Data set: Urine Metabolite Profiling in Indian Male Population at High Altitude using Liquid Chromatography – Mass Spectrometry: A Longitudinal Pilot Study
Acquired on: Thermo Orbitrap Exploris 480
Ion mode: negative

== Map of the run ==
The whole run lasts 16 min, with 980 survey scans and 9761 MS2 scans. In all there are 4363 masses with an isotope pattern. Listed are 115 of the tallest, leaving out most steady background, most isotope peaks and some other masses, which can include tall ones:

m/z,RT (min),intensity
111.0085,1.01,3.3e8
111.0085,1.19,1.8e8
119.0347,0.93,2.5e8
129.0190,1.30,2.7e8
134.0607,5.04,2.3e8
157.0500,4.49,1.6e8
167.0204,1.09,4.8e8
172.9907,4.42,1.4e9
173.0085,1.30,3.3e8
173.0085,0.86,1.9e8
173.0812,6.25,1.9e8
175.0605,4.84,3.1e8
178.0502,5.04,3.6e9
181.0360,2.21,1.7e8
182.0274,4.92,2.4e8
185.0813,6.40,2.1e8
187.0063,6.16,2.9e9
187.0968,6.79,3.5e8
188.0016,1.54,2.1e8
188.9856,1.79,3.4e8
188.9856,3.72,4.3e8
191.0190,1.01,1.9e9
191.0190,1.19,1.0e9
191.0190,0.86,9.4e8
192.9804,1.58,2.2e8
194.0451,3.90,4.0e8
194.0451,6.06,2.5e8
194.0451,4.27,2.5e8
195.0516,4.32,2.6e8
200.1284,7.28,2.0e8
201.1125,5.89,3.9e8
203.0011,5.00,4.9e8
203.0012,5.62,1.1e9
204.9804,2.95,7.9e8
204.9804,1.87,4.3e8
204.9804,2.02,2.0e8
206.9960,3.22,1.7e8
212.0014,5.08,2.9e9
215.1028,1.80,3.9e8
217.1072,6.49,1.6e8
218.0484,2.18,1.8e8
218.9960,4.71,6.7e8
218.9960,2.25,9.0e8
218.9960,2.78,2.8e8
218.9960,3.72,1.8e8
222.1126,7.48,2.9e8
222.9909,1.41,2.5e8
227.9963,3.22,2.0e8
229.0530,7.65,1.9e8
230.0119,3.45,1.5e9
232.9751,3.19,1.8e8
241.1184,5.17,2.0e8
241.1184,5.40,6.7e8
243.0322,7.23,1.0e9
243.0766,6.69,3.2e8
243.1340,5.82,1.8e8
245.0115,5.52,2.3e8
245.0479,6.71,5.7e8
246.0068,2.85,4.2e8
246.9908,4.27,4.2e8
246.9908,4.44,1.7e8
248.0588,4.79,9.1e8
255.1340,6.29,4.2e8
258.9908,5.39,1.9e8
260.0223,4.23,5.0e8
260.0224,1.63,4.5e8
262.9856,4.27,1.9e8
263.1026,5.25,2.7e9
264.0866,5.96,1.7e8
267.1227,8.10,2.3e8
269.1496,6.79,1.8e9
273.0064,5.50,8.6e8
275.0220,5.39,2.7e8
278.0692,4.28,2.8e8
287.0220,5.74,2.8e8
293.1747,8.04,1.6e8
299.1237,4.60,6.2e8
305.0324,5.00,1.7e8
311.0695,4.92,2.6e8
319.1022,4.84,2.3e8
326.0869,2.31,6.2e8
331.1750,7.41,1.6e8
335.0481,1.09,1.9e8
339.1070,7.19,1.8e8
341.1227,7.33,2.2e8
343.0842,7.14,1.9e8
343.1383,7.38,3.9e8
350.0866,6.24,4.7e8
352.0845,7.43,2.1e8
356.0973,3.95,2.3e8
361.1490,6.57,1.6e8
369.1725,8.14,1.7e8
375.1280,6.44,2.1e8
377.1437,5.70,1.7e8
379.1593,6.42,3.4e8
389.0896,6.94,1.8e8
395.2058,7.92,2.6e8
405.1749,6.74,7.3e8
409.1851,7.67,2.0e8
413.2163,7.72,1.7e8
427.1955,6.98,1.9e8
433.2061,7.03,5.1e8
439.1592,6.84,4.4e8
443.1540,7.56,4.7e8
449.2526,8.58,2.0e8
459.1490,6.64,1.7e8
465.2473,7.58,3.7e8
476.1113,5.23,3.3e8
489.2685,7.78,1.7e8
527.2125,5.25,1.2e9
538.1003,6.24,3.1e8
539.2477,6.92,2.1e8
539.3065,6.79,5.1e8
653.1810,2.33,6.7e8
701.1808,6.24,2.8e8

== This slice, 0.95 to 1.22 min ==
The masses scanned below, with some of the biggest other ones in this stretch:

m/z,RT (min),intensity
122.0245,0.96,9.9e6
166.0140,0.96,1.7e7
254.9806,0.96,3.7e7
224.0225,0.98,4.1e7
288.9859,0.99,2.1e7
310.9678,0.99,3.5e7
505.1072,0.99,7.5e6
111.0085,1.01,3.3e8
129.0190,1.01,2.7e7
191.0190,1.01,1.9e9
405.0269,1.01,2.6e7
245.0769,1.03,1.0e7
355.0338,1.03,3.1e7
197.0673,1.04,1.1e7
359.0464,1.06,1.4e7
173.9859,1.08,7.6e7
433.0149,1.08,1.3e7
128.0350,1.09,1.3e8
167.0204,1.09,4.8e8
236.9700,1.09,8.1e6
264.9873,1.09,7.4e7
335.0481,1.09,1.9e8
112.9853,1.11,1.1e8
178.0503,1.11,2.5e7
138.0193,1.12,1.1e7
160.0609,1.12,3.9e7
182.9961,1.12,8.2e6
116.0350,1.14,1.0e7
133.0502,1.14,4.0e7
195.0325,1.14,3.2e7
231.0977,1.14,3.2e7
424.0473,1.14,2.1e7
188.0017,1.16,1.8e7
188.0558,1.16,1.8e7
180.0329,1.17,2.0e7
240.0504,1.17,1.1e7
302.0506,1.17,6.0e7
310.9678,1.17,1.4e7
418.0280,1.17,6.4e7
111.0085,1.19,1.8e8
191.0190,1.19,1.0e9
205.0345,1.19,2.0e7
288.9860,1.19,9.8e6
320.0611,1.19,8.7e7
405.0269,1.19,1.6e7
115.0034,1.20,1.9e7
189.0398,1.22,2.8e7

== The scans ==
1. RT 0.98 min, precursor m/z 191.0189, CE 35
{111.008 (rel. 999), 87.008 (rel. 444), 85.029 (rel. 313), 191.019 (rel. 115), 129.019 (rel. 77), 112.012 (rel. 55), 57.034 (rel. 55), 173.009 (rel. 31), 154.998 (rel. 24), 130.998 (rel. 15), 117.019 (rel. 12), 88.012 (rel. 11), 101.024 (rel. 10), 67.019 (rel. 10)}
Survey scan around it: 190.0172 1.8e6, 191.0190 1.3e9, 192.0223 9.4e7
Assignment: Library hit: Citric acid; C6H8O7; [M-H]-; O=C(O)CC(O)(CC(=O)O)C(=O)O. Regioisomers cannot be ruled out by MS2.
Peak assignments: m/z 57.034 C3H5O-; m/z 85.029 C4H5O2-; m/z 87.008 C3H3O3-; m/z 111.008 C5H3O3-; m/z 129.019 C5H5O4-; m/z 130.998 C4H3O5-; m/z 173.009 C6H5O6-; m/z 191.019 C6H7O7- precursor

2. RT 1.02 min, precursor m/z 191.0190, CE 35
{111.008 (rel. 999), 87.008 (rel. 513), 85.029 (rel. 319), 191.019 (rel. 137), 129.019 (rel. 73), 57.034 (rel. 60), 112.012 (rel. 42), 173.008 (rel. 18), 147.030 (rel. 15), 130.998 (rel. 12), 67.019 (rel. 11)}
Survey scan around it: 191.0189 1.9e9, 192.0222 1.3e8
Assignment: Putatively Citric acid (C6H8O7, [M-H]-): O=C(O)CC(O)(CC(=O)O)C(=O)O Regioisomers cannot be ruled out by MS2. Compound class: Organic acids and derivatives > Carboxylic acids and derivatives.
Peak assignments: m/z 57.034 C3H5O-; m/z 85.029 C4H5O2-; m/z 87.008 C3H3O3-; m/z 111.008 C5H3O3-; m/z 129.019 C5H5O4-; m/z 130.998 C4H3O5-; m/z 147.030 C5H7O5-; m/z 173.008 C6H5O6-; m/z 191.019 C6H7O7- precursor

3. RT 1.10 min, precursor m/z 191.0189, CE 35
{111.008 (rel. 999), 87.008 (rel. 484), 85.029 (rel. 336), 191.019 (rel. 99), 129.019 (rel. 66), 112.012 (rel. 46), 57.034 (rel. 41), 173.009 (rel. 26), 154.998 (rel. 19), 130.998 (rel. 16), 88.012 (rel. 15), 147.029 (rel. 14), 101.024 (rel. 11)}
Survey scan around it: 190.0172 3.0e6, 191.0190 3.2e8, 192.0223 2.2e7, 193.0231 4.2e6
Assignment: [M-H]- of Citric acid (C6H8O7); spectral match. C(C(=O)O)C(O)(CC(=O)O)C(=O)O. Compound class: Carboxylic acids and derivatives.
Peak assignments: m/z 57.034 C3H5O-; m/z 85.029 C4H5O2-; m/z 87.008 C3H3O3-; m/z 111.008 C5H3O3-; m/z 129.019 C5H5O4-; m/z 130.998 C4H3O5-; m/z 147.029 C5H7O5-; m/z 173.009 C6H5O6-; m/z 191.019 C6H7O7- precursor

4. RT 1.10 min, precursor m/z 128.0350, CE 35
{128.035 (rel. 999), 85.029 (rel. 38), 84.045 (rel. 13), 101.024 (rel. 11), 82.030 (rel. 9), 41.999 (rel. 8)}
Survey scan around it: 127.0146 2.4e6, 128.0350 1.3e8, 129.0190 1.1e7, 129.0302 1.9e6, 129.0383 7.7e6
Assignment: Composition C5H6NO3-; not identified further. Possibly formed in the source. Estimated probability 1.00.
Peak assignments: m/z 41.999 CNO-; m/z 82.030 C4H4NO-; m/z 84.045 C4H6NO-; m/z 85.029 C4H5O2-; m/z 101.024 C4H5O3-; m/z 128.035 C5H6NO3- precursor

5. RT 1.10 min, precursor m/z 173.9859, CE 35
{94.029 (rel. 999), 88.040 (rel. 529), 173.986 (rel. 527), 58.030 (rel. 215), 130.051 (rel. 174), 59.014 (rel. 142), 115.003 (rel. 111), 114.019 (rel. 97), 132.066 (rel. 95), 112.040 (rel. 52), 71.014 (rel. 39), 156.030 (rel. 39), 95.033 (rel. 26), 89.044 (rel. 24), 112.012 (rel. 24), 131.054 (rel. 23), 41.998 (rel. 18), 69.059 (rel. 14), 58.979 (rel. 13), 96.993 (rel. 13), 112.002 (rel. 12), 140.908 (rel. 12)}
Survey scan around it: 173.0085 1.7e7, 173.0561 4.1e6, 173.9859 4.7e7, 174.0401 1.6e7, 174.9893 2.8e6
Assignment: Ion C5H4NO4S-, likely [M-H]- of C5H5NO4S; structure open. Estimated probability 0.99.
Peak assignments: m/z 58.030 C2H4NO-; m/z 59.014 C2H3O2-; m/z 94.029 C5H4NO-; m/z 114.019 C4H4NO3-; m/z 115.003 C4H3O4-; m/z 173.986 C5H4NO4S- precursor

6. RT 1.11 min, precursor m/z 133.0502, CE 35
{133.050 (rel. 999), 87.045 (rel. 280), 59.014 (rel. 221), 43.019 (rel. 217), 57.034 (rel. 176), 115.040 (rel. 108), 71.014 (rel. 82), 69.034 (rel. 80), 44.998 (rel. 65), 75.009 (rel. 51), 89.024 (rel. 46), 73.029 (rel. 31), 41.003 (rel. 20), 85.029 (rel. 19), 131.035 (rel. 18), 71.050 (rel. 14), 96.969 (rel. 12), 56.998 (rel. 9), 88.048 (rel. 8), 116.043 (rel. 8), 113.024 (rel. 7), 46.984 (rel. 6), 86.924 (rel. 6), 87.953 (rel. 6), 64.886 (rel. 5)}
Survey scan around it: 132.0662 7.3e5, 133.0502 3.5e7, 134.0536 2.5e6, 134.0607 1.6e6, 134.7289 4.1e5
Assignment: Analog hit: Mevalonate | CC(O)(CCO)CC(=O)O | [M-H]- | delta -14.0157 | -CH2. So [M-H]- of C5H10O4. Probably one CH2 fewer (demethylated form or lower homolog); the site is not known. Treat the relationship as a lead only.
Peak assignments: m/z 43.019 C2H3O-; m/z 44.998 CHO2-; m/z 56.998 C2HO2-; m/z 57.034 C3H5O-; m/z 59.014 C2H3O2-; m/z 69.034 C4H5O-; m/z 71.014 C3H3O2-; m/z 71.050 C4H7O-; m/z 73.029 C3H5O2-; m/z 75.009 C2H3O3-; m/z 85.029 C4H5O2-; m/z 87.045 C4H7O2-; m/z 115.040 C5H7O3-; m/z 133.050 C5H9O4- precursor

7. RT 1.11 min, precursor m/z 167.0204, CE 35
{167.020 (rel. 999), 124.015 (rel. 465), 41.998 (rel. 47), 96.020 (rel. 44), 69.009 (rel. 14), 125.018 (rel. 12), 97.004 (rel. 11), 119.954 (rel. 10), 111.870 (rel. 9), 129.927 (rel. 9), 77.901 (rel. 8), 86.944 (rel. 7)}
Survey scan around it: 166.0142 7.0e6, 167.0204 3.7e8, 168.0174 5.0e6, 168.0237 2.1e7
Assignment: [M-H]-, C5H4N4O3, c12nc(O)nc(O)c1nc(O)[nH]2, Uric acid [level 2]. Class: Organoheterocyclic compounds / Imidazopyrimidines.
Peak assignments: m/z 41.998 CNO-; m/z 69.009 C2HN2O-; m/z 96.020 C3H2N3O-; m/z 97.004 C3HN2O2-; m/z 124.015 C4H2N3O2-; m/z 167.020 C5H3N4O3- precursor

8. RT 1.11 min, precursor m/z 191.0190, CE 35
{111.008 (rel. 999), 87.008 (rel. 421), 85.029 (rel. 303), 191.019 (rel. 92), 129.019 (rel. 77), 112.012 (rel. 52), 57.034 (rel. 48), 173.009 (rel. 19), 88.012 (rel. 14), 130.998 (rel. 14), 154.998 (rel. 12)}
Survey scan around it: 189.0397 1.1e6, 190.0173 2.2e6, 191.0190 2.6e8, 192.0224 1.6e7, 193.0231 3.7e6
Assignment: Level 2: Citric acid | C6H8O7 | [M-H]- | O=C(O)CC(O)(CC(=O)O)C(=O)O. Belongs to Carboxylic acids and derivatives.
Peak assignments: m/z 57.034 C3H5O-; m/z 85.029 C4H5O2-; m/z 87.008 C3H3O3-; m/z 111.008 C5H3O3-; m/z 129.019 C5H5O4-; m/z 130.998 C4H3O5-; m/z 173.009 C6H5O6-; m/z 191.019 C6H7O7- precursor

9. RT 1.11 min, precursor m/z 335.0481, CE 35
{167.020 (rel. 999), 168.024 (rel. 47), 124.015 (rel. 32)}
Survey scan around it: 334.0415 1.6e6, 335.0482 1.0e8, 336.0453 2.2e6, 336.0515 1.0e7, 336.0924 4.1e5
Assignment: Appears at about the same time as scan 7, and the two masses fit one molecule, C5H4N4O3, as [M-H]- there and [2M-H]- here. So this ion is probably C10H7N8O6-.
Peak assignments: m/z 167.020 C5H3N4O3-

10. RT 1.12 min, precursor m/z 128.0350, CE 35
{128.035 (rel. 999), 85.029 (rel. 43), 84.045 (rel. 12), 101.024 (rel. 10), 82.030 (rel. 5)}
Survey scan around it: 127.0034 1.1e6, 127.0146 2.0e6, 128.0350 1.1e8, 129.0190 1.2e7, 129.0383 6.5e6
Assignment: Composition C5H6NO3-; not identified further. Possibly formed in the source. Estimated probability 1.00.
Peak assignments: m/z 82.030 C4H4NO-; m/z 84.045 C4H6NO-; m/z 85.029 C4H5O2-; m/z 101.024 C4H5O3-; m/z 128.035 C5H6NO3- precursor

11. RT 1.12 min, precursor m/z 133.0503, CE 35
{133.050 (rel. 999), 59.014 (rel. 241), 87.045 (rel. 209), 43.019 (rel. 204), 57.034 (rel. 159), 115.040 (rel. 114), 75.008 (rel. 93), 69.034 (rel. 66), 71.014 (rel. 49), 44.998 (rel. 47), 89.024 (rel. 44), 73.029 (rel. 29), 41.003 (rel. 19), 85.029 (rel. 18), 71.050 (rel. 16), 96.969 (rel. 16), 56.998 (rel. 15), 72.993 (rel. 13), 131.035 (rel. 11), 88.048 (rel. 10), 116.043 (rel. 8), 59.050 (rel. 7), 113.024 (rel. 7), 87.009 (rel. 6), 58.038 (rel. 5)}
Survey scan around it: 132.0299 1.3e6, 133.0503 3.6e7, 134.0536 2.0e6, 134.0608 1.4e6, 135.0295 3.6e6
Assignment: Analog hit: Mevalonate | CC(O)(CCO)CC(=O)O | [M-H]- | delta -14.0157 | -CH2. Ion C5H9O4-, neutral C5H10O4. Likely change: one CH2 fewer (demethylated form or lower homolog). Treat the relationship as a lead only.
Peak assignments: m/z 43.019 C2H3O-; m/z 44.998 CHO2-; m/z 56.998 C2HO2-; m/z 57.034 C3H5O-; m/z 59.014 C2H3O2-; m/z 69.034 C4H5O-; m/z 71.014 C3H3O2-; m/z 71.050 C4H7O-; m/z 72.993 C2HO3-; m/z 73.029 C3H5O2-; m/z 75.008 C2H3O3-; m/z 85.029 C4H5O2-; m/z 87.009 C3H3O3-; m/z 87.045 C4H7O2-; m/z 115.040 C5H7O3-; m/z 133.050 C5H9O4- precursor

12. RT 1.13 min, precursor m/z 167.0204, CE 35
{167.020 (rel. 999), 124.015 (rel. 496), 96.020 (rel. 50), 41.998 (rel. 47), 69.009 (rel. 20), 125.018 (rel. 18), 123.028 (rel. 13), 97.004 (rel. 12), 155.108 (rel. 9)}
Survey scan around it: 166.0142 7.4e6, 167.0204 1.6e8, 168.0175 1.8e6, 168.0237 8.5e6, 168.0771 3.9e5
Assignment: [M-H]- of Uric acid (C5H4N4O3); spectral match. Oc1nc(O)c2nc(O)[nH]c2n1.
Peak assignments: m/z 41.998 CNO-; m/z 69.009 C2HN2O-; m/z 96.020 C3H2N3O-; m/z 97.004 C3HN2O2-; m/z 124.015 C4H2N3O2-; m/z 167.020 C5H3N4O3- precursor

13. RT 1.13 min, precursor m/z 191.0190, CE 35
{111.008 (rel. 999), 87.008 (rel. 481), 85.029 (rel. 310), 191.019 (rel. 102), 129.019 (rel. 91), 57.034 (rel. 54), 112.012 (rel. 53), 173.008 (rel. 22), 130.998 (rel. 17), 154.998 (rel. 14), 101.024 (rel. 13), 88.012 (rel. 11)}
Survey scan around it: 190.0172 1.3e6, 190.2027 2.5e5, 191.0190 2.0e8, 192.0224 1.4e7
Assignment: Citric acid, C6H8O7, [M-H]-, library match (level 2). SMILES O=C(O)CC(O)(CC(=O)O)C(=O)O. (Carboxylic acids and derivatives).
Peak assignments: m/z 57.034 C3H5O-; m/z 85.029 C4H5O2-; m/z 87.008 C3H3O3-; m/z 111.008 C5H3O3-; m/z 129.019 C5H5O4-; m/z 130.998 C4H3O5-; m/z 173.008 C6H5O6-; m/z 191.019 C6H7O7- precursor

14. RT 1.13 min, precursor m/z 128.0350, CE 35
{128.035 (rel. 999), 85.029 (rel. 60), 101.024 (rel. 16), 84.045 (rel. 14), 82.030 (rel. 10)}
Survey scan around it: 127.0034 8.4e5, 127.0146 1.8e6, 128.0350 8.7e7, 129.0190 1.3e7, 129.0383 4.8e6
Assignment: Composition C5H6NO3-; not identified further. Possibly formed in the source. Estimated probability 1.00.
Peak assignments: m/z 82.030 C4H4NO-; m/z 84.045 C4H6NO-; m/z 85.029 C4H5O2-; m/z 101.024 C4H5O3-; m/z 128.035 C5H6NO3- precursor

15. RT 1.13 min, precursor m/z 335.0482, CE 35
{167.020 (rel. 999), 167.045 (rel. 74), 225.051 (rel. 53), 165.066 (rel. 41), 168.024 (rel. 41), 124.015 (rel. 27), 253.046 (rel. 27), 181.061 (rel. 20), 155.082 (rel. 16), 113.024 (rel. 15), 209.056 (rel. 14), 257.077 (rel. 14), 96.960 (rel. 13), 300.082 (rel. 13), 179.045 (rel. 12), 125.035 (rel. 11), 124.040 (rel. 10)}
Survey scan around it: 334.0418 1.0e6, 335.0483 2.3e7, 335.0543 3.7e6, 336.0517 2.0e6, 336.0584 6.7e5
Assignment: Comes out with scan 7, and together they fit one molecule, C5H4N4O3, as [M-H]- there and [2M-H]- here. The ion is then C10H7N8O6-.
Peak assignments: m/z 167.020 C5H3N4O3-

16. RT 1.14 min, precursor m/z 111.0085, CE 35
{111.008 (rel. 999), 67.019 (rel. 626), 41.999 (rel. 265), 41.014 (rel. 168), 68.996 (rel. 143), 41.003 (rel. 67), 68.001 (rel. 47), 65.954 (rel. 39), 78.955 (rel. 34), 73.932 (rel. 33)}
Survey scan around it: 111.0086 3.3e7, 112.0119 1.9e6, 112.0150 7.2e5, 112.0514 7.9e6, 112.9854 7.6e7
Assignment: Comes out with scan 8, which has this ion among its fragments, so it may be a piece formed before the scan. Without that clue: Composition C5H3O3-; not identified further. Possibly formed in the source. Estimated probability 0.99.
Peak assignments: m/z 41.003 C2HO-; m/z 67.019 C4H3O-; m/z 111.008 C5H3O3- precursor

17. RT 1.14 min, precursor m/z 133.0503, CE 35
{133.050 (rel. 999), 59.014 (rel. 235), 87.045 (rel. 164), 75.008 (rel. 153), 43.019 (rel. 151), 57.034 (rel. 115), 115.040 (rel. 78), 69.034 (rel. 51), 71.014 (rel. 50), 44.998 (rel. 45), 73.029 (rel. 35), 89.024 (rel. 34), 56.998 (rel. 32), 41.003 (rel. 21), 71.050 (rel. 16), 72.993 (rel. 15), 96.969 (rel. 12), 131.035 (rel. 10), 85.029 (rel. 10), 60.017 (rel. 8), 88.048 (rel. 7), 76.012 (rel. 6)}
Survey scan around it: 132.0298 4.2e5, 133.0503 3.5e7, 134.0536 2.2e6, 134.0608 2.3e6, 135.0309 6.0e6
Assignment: Level 3: related to the [M-H]- ion of Mevalonate, CC(O)(CCO)CC(=O)O, with -CH2 (-14.0157 Da). Formula C5H10O4, [M-H]-. Reads as one CH2 fewer (demethylated form or lower homolog). The link is tentative.
Peak assignments: m/z 43.019 C2H3O-; m/z 44.998 CHO2-; m/z 56.998 C2HO2-; m/z 57.034 C3H5O-; m/z 59.014 C2H3O2-; m/z 69.034 C4H5O-; m/z 71.014 C3H3O2-; m/z 71.050 C4H7O-; m/z 72.993 C2HO3-; m/z 73.029 C3H5O2-; m/z 75.008 C2H3O3-; m/z 85.029 C4H5O2-; m/z 87.045 C4H7O2-; m/z 115.040 C5H7O3-; m/z 133.050 C5H9O4- precursor

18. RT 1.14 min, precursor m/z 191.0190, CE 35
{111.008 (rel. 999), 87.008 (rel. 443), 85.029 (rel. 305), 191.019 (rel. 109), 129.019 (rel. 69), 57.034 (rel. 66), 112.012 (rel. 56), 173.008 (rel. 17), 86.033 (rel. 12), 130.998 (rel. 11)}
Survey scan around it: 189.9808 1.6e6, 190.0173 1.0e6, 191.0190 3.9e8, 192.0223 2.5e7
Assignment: Level 2: Citric acid | C6H8O7 | [M-H]- | O=C(O)CC(O)(CC(=O)O)C(=O)O No standard was run, so an isomer is possible. Compound class: Organic acids and derivatives > Carboxylic acids and derivatives.
Peak assignments: m/z 57.034 C3H5O-; m/z 85.029 C4H5O2-; m/z 87.008 C3H3O3-; m/z 111.008 C5H3O3-; m/z 129.019 C5H5O4-; m/z 130.998 C4H3O5-; m/z 173.008 C6H5O6-; m/z 191.019 C6H7O7- precursor

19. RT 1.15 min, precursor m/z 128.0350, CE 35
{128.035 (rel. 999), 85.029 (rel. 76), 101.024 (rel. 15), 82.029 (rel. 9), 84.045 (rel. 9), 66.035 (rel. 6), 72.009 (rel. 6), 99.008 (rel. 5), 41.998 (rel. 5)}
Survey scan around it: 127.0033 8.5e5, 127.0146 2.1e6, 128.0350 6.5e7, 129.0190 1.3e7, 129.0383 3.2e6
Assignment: Composition C5H6NO3-; not identified further. Possibly formed in the source. Estimated probability 1.00.
Peak assignments: m/z 41.998 CNO-; m/z 66.035 C4H4N-; m/z 72.009 C2H2NO2-; m/z 82.029 C4H4NO-; m/z 84.045 C4H6NO-; m/z 85.029 C4H5O2-; m/z 99.008 C4H3O3-; m/z 101.024 C4H5O3-; m/z 128.035 C5H6NO3- precursor

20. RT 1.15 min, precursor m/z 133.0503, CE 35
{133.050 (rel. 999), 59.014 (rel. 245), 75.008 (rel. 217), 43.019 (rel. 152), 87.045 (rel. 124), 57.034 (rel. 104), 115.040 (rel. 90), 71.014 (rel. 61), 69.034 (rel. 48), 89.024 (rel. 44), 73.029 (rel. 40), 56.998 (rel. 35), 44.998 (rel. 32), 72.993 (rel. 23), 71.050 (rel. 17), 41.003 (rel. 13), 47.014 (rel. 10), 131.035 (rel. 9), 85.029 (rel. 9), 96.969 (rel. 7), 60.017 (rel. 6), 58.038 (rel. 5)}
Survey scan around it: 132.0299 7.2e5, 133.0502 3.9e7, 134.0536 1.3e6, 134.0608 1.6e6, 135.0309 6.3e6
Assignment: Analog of Mevalonate (CC(O)(CCO)CC(=O)O); mass difference -14.0157, -CH2. That gives C5H10O4 ([M-H]-). Reads as one CH2 fewer (demethylated form or lower homolog). The scaffold is a hypothesis.
Peak assignments: m/z 43.019 C2H3O-; m/z 44.998 CHO2-; m/z 56.998 C2HO2-; m/z 57.034 C3H5O-; m/z 59.014 C2H3O2-; m/z 69.034 C4H5O-; m/z 71.014 C3H3O2-; m/z 71.050 C4H7O-; m/z 72.993 C2HO3-; m/z 73.029 C3H5O2-; m/z 75.008 C2H3O3-; m/z 85.029 C4H5O2-; m/z 87.045 C4H7O2-; m/z 115.040 C5H7O3-; m/z 133.050 C5H9O4- precursor

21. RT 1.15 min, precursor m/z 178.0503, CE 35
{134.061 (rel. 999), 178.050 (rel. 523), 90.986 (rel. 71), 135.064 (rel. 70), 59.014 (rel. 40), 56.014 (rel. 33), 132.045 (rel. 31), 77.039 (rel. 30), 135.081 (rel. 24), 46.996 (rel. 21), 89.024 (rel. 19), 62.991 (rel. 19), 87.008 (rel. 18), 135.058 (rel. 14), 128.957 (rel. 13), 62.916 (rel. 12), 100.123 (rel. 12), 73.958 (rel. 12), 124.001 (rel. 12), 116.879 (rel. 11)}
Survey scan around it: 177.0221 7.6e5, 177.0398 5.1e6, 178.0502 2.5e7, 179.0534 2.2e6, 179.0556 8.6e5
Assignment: Composition C9H8NO3-; not identified further. Estimated probability 1.00.
Peak assignments: m/z 134.061 C8H8NO-; m/z 178.050 C9H8NO3- precursor

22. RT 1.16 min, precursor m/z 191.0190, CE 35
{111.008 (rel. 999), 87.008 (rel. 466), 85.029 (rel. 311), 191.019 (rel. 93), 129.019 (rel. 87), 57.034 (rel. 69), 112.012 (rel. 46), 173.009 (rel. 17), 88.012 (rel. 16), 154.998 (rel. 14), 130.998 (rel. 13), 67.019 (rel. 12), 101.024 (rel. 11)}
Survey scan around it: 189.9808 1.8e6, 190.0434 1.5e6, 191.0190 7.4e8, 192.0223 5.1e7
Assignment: [M-H]- of Citric acid (C6H8O7); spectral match. OC(CC(=O)O)(CC(=O)O)C(=O)O.
Peak assignments: m/z 57.034 C3H5O-; m/z 67.019 C4H3O-; m/z 85.029 C4H5O2-; m/z 87.008 C3H3O3-; m/z 111.008 C5H3O3-; m/z 129.019 C5H5O4-; m/z 173.009 C6H5O6-; m/z 191.019 C6H7O7- precursor

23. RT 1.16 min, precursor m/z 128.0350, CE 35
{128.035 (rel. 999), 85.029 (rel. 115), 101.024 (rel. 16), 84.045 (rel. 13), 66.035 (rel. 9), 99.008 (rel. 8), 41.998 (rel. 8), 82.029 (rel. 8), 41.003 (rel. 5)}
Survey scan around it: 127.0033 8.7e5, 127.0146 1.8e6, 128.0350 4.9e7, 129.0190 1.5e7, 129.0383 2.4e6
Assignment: Composition C5H6NO3-; not identified further. Possibly formed in the source. Estimated probability 1.00.
Peak assignments: m/z 41.003 C2HO-; m/z 41.998 CNO-; m/z 66.035 C4H4N-; m/z 82.029 C4H4NO-; m/z 84.045 C4H6NO-; m/z 85.029 C4H5O2-; m/z 99.008 C4H3O3-; m/z 101.024 C4H5O3-; m/z 128.035 C5H6NO3- precursor

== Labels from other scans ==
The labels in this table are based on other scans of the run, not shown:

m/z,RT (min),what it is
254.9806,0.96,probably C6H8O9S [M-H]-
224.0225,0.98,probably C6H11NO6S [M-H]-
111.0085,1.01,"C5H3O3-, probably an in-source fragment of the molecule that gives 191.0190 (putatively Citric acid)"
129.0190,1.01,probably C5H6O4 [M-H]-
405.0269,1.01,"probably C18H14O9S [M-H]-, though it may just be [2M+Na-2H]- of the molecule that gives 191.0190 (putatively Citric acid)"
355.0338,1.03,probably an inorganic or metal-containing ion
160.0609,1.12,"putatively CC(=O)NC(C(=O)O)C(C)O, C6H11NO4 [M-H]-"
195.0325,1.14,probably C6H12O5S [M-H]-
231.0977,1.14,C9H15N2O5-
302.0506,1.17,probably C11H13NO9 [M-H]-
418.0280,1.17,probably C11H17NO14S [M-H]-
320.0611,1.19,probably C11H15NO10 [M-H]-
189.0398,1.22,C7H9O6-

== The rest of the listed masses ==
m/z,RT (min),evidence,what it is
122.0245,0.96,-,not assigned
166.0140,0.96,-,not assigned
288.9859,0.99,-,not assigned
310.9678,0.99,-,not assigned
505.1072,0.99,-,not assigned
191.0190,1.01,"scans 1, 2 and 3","putatively Citric acid, C6H8O7 [M-H]-"
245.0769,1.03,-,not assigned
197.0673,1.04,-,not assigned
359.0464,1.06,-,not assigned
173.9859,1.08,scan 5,probably C5H5NO4S [M-H]-
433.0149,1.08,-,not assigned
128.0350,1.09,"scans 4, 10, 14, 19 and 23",C5H6NO3-
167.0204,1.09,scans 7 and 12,"putatively Uric acid, C5H4N4O3 [M-H]-"
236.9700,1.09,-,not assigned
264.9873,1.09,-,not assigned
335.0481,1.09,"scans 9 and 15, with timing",probably [2M-H]- of the molecule that gives 167.0204 (putatively Uric acid)
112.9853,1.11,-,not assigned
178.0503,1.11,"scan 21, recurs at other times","C9H8NO3- (perhaps background, or a peak's tail)"
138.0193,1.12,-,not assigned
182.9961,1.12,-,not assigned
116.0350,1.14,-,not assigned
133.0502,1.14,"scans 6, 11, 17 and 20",probably C5H10O4 [M-H]-
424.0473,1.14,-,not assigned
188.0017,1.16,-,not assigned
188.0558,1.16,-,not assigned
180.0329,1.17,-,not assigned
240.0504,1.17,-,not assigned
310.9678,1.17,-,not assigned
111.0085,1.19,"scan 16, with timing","C5H3O3-, probably an in-source fragment of the molecule that gives 191.0190 (putatively Citric acid)"
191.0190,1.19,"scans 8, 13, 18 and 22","putatively Citric acid, C6H8O7 [M-H]-"
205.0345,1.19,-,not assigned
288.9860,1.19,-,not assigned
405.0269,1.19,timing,probably [2M+Na-2H]- of the molecule that gives 191.0190 (putatively Citric acid)
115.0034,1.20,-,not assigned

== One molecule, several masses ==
- At 1.01 min, 2 masses probably come from one molecule, putatively Citric acid (C6H8O7): 191.0190 [M-H]- and 111.0085 fragment.
- At 1.09 min, 2 masses probably come from one molecule, putatively Uric acid (C5H4N4O3): 167.0204 [M-H]- and 335.0481 [2M-H]-.
- At 1.19 min, 3 masses probably come from one molecule, putatively Citric acid (C6H8O7): 191.0190 [M-H]-, 405.0269 [2M+Na-2H]- and 111.0085 fragment.